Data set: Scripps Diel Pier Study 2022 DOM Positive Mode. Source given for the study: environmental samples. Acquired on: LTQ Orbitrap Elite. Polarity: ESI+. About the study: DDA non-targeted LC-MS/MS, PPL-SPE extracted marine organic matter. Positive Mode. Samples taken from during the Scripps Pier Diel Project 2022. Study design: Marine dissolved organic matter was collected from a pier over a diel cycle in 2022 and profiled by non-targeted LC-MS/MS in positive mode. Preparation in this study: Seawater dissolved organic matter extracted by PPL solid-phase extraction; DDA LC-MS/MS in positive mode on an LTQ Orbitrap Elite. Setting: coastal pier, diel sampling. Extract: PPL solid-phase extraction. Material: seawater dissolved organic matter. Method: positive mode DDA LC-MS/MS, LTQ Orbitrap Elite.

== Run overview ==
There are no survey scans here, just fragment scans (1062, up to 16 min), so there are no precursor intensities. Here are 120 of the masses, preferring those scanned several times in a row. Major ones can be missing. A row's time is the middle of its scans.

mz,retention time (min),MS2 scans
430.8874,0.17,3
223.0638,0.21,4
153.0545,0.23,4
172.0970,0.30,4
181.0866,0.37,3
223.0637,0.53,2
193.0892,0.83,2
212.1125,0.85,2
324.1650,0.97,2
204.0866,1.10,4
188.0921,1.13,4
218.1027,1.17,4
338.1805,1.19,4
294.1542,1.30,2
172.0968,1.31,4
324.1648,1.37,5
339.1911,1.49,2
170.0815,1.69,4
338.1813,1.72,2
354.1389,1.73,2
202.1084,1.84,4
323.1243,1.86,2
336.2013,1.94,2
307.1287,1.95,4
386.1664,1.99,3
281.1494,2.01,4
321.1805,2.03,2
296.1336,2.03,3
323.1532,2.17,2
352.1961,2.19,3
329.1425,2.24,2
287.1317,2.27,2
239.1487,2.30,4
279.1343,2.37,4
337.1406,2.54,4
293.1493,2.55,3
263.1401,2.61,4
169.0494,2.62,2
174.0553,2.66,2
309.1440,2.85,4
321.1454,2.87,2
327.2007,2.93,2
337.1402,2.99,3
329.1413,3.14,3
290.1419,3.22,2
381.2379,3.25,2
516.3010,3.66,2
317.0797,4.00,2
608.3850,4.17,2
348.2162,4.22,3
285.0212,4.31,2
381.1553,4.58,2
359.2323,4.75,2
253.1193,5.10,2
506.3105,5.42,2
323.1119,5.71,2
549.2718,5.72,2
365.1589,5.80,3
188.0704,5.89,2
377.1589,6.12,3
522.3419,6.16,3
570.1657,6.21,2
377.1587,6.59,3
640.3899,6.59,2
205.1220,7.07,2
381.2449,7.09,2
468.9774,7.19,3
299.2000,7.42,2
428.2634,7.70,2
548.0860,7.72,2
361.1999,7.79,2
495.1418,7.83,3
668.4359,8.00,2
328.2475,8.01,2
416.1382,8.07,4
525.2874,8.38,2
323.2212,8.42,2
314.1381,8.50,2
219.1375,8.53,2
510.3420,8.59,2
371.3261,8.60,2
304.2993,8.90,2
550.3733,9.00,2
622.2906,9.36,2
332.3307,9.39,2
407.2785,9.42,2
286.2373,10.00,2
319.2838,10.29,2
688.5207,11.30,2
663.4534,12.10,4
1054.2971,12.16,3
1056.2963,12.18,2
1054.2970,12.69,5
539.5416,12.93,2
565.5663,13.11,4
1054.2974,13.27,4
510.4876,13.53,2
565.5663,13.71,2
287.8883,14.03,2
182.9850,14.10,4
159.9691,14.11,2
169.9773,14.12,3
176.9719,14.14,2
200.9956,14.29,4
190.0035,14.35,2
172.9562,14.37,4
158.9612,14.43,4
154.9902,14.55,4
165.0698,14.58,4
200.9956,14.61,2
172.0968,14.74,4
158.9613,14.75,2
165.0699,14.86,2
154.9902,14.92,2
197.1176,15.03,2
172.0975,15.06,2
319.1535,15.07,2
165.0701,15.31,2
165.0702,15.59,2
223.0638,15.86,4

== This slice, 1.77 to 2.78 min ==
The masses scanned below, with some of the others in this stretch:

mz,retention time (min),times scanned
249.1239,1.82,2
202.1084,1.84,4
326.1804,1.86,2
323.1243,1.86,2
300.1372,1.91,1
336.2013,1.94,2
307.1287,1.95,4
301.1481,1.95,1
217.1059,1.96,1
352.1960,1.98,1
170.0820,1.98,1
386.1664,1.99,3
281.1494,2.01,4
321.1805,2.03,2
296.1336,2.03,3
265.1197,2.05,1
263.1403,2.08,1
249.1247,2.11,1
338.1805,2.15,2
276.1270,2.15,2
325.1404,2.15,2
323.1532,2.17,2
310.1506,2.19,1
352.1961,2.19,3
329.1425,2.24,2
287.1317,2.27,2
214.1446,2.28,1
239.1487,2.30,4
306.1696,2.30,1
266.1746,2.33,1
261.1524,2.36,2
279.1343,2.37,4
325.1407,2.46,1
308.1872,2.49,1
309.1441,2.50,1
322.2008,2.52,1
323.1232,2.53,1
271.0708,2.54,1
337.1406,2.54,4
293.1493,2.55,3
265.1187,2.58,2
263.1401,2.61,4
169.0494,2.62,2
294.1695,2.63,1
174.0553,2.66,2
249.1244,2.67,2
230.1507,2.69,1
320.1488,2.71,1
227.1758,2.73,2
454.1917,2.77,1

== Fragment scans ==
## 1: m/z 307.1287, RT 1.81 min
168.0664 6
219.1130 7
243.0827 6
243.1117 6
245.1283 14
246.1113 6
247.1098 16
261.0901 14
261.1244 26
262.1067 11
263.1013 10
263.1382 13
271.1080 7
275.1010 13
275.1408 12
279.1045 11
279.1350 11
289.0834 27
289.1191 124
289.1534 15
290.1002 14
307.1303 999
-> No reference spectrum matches. No formula scored well. Mass differences fit NH3 to 290.1002, CH4O to 275.1010, CO2 to 263.1382.

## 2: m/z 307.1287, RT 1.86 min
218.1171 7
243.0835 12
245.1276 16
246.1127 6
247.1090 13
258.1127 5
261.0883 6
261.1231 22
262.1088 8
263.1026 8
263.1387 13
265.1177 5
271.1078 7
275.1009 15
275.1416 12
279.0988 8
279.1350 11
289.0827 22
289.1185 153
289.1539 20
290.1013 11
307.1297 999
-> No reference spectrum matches. No formula scored well. Mass differences fit H2O to 289.1185, CH2O2 to 261.1231.

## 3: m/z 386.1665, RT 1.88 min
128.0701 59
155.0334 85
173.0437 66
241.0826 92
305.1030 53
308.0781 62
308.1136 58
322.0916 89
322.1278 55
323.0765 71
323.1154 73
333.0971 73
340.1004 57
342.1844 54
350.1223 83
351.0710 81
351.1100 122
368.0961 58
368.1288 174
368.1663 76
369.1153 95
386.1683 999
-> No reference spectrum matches. No formula scored well. Small ions: 173.0437 C7H9O5+, 155.0334 C7H7O4+, 128.0701 C6H10NO2+.

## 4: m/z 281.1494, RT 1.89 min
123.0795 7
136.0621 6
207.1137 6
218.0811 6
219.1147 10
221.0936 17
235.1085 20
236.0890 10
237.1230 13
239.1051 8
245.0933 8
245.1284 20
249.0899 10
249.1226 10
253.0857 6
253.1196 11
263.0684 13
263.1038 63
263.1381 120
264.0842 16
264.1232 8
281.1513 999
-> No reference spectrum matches. No formula scored well. Mass differences fit H2O to 263.1381, 2 H2O to 245.1284. Small ions: 123.0795 C8H11O+.

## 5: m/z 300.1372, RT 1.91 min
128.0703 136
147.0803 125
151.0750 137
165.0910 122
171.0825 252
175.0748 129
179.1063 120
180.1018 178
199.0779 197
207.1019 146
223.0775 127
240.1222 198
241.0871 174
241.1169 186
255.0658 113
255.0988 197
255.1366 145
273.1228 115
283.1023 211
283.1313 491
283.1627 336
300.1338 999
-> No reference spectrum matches. No formula scored well. Small ions: 151.0750 C9H11O2+, 128.0703 C6H10NO2+.

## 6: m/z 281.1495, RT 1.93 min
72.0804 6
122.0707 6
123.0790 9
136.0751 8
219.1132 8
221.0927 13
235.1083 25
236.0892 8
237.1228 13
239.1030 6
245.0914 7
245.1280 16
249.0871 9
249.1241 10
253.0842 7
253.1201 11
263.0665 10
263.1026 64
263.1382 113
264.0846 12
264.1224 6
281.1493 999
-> The ion is C14H21N2O4+. A better scan would help confirm this.
Peak assignments: 281.1493 = precursor; 264.1224 = C14H18NO4+ (NH3 lost); 263.1382 = C14H19N2O3+ (H2O lost); 245.1280 = C14H17N2O2+ (2 H2O lost); 237.1228 = C12H17N2O3+ (C2H4O lost); 136.0751 = C8H10NO+; 123.0790 = C8H11O+; 72.0804 = C4H10N+
Chance of each structure for C14H20N2O4 [M+H]+: NCCCC(NC(Cc1ccccc1)C(=O)O)C(=O)O, p=13%; 2,5-bis(propylamino)terephthalic acid, CCCNc1cc(C(=O)O)c(NCCC)cc1C(=O)O, p=7%; none of these, p=80%

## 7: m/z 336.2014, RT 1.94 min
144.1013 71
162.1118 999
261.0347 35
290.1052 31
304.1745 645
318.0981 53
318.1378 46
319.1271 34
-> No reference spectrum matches. Tentative formulas, best first: C15H30NO7+ 0.66. Under C15H30NO7+: assigned ions: 304.1745 C14H26NO6+, 162.1118 C7H16NO3+. Mass differences fit CH4O to 304.1745.

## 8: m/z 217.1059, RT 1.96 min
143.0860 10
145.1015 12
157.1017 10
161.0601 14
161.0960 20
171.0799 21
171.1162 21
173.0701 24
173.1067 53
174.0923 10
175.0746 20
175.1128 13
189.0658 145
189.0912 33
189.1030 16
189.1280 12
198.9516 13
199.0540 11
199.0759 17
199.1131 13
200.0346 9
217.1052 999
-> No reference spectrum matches. No formula scored well. Small ions: 173.1067 C11H13N2+.

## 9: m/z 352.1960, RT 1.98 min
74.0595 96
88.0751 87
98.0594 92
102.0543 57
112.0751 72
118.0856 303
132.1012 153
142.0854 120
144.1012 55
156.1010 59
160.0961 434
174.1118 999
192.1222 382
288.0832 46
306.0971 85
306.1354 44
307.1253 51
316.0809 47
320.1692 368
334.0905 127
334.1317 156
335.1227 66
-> Likely formula C15H29NO8 ([M+H]+, ion C15H30NO8+).
Peak assignments: 320.1692 = C14H26NO7+ (CH4O lost); 192.1222 = C8H18NO4+; 174.1118 = C8H16NO3+; 160.0961 = C7H14NO3+; 156.1010 = C8H14NO2+; 144.1012 = C7H14NO2+; 142.0854 = C7H12NO2+; 132.1012 = C6H14NO2+; 118.0856 = C5H12NO2+; 112.0751 = C6H10NO+; 102.0543 = C4H8NO2+; 98.0594 = C5H8NO+; 88.0751 = C4H10NO+; 74.0595 = C3H8NO+

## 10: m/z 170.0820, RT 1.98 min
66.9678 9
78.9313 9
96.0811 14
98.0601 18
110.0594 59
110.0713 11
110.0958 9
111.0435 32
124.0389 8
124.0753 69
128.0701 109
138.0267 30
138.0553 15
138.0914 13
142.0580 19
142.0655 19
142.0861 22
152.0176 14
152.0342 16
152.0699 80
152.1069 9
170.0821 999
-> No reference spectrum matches. No formula scored well. Mass differences fit H2O to 152.0699, C2H2O to 128.0701, CH2O2 to 124.0753, C2H4O2 to 110.0594. Small ions: 152.0699 C8H10NO2+, 142.0861 C7H12NO2+, 128.0701 C6H10NO2+, 124.0753 C7H10NO+, 124.0389 C6H6NO2+, 111.0435 C6H7O2+, 110.0958 C7H12N+, 110.0594 C6H8NO+, 98.0601 C5H8NO+.

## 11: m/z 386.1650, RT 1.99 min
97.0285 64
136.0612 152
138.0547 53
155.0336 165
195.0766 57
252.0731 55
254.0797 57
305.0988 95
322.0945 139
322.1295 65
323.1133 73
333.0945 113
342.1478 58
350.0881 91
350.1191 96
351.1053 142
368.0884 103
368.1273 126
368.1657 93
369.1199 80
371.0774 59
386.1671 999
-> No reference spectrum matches. No formula scored well. Small ions: 155.0336 C7H7O4+, 138.0547 C7H8NO2+, 136.0612 C5H6N5+. Possible markers: 136.0612 (protonated adenine).

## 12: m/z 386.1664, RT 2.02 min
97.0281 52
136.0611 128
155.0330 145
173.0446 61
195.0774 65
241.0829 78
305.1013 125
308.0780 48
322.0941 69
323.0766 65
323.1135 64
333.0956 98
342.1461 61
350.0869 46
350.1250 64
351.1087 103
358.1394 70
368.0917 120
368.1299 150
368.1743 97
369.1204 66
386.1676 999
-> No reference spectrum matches. No formula scored well. Small ions: 155.0330 C7H7O4+, 136.0611 C5H6N5+, 97.0281 C5H5O2+. Possible markers: 136.0611 (protonated adenine).

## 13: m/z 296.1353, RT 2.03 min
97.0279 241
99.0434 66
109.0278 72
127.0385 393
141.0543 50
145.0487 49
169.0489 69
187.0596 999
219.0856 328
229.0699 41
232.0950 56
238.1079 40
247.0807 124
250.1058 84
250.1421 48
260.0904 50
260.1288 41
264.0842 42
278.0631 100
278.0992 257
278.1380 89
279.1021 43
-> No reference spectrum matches. No formula scored well. Small ions: 109.0278 C6H5O2+, 99.0434 C5H7O2+, 97.0279 C5H5O2+.

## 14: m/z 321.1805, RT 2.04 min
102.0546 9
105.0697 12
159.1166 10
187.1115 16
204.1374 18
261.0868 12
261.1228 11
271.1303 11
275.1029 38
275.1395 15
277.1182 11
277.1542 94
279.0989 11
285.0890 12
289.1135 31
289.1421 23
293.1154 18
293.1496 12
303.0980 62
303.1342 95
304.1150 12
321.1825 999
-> Likely metal adduct ion.

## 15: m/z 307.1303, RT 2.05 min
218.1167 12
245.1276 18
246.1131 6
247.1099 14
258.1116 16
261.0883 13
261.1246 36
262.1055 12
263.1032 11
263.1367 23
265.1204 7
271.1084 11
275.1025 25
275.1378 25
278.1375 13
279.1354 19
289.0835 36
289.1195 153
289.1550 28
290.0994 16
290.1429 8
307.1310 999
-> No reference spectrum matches. Tentative formulas, best first: C13H24O6P+ 0.32. Mass differences fit H2O to 289.1195, CO to 279.1354, CH4O to 275.1025, CH2O2 to 261.1246.

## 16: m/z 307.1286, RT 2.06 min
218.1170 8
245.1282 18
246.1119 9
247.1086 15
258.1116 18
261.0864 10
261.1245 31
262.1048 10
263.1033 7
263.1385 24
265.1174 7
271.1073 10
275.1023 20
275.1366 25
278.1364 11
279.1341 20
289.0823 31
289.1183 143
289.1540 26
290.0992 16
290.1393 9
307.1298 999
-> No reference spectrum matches. No formula scored well. Mass differences fit H2O to 289.1183, CO to 279.1341, CH4O to 275.1023, CO2 to 263.1385.

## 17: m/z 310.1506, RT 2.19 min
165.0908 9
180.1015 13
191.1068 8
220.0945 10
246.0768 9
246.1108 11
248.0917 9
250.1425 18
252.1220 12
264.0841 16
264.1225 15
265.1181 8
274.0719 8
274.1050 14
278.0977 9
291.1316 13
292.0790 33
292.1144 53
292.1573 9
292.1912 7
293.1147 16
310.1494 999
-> Likely metal adduct ion.

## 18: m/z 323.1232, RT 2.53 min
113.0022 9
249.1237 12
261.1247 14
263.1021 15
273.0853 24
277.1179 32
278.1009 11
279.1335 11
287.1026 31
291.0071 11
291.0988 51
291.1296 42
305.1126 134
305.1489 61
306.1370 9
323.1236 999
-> The ion is C15H19N2O6+.
Peak assignments: 323.1236 = precursor; 305.1126 = C15H17N2O5+ (H2O lost); 279.1335 = C14H19N2O4+ (CO2 lost); 278.1009 = C14H16NO5+ (CH3NO lost); 277.1179 = C14H17N2O4+ (CH2O2 lost); 273.0853 = C14H13N2O4+; 263.1021 = C13H15N2O4+ (C2H4O2 lost)

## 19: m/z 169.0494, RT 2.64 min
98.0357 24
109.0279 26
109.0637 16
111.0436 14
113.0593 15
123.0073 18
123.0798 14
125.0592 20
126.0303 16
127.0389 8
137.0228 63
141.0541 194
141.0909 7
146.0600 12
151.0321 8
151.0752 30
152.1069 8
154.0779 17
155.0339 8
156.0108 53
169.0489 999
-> Likely formula C8H8O4 ([M+H]+, ion C8H9O4+).
Peak assignments: 169.0489 = precursor; 155.0339 = C7H7O4+ (CH2 lost); 141.0541 = C7H9O3+ (CO lost); 137.0228 = C7H5O3+ (CH4O lost); 127.0389 = C6H7O3+ (C2H2O lost); 125.0592 = C7H9O2+ (CO2 lost); 113.0593 = C6H9O2+ (C2O2 lost); 111.0436 = C6H7O2+ (C2H2O2 lost); 109.0279 = C6H5O2+ (C2H4O2 lost)

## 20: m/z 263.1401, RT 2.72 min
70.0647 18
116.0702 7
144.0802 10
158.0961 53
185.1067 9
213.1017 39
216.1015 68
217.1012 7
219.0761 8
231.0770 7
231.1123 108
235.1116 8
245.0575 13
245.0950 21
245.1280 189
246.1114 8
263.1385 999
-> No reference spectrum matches. No formula scored well. Mass differences fit H2O to 245.1280, CH4O to 231.1123. Small ions: 158.0961 C11H12N+, 144.0802 C10H10N+, 70.0647 C4H8N+.

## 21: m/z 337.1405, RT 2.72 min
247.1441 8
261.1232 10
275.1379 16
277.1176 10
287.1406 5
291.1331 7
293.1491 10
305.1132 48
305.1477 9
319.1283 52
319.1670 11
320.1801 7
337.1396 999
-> Ion formula probably C16H21N2O6+.
Peak assignments: 337.1396 = precursor; 319.1283 = C16H19N2O5+ (H2O lost); 293.1491 = C15H21N2O4+ (CO2 lost); 291.1331 = C15H19N2O4+ (CH2O2 lost); 277.1176 = C14H17N2O4+ (C2H4O2 lost); 275.1379 = C15H19N2O3+ (CH2O3 lost); 261.1232 = C14H17N2O3+ (C2H4O3 lost); 247.1441 = C14H19N2O2+ (C2H2O4 lost)

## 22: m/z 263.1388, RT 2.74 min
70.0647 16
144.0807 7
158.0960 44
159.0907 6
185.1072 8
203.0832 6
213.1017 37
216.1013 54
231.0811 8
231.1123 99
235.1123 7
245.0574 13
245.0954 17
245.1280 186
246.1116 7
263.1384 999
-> Likely formula C14H18N2O3 ([M+H]+, ion C14H19N2O3+).
Peak assignments: 263.1384 = precursor; 245.1280 = C14H17N2O2+ (H2O lost); 231.1123 = C13H15N2O2+ (CH4O lost); 216.1013 = C13H14NO2+ (CH5NO lost); 213.1017 = C13H13N2O+; 185.1072 = C12H13N2+ (C2H6O3 lost); 158.0960 = C11H12N+; 70.0647 = C4H8N+

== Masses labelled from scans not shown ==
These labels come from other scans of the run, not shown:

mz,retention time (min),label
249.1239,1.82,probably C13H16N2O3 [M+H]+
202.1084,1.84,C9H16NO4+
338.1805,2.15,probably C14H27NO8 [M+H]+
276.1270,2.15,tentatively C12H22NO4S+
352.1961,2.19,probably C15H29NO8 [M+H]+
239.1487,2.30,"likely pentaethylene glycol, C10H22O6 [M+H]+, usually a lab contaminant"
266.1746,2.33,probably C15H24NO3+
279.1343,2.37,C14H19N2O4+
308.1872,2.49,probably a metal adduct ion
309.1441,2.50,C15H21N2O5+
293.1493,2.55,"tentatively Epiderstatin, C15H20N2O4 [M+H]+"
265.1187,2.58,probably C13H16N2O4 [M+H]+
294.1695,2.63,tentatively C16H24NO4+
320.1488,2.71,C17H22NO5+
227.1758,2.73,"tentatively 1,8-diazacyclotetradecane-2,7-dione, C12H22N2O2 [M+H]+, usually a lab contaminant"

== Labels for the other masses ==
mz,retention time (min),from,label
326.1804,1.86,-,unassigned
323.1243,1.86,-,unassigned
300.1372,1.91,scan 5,unassigned
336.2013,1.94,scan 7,unassigned
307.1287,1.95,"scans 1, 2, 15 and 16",unassigned
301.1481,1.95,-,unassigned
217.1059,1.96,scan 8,unassigned
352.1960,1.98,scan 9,probably C15H29NO8 [M+H]+
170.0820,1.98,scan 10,unassigned
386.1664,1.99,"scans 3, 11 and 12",unassigned
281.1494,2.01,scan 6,probably C14H21N2O4+
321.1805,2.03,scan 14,probably a metal adduct ion
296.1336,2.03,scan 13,unassigned
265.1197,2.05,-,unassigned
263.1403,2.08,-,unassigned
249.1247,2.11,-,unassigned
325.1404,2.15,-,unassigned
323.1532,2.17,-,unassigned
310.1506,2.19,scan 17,probably a metal adduct ion
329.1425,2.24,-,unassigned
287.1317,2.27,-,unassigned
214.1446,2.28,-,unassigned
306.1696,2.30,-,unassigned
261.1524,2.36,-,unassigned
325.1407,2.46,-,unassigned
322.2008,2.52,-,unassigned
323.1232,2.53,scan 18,C15H19N2O6+
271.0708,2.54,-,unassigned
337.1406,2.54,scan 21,tentatively C16H21N2O6+
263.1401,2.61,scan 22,probably C14H18N2O3 [M+H]+
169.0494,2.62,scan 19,probably C8H8O4 [M+H]+
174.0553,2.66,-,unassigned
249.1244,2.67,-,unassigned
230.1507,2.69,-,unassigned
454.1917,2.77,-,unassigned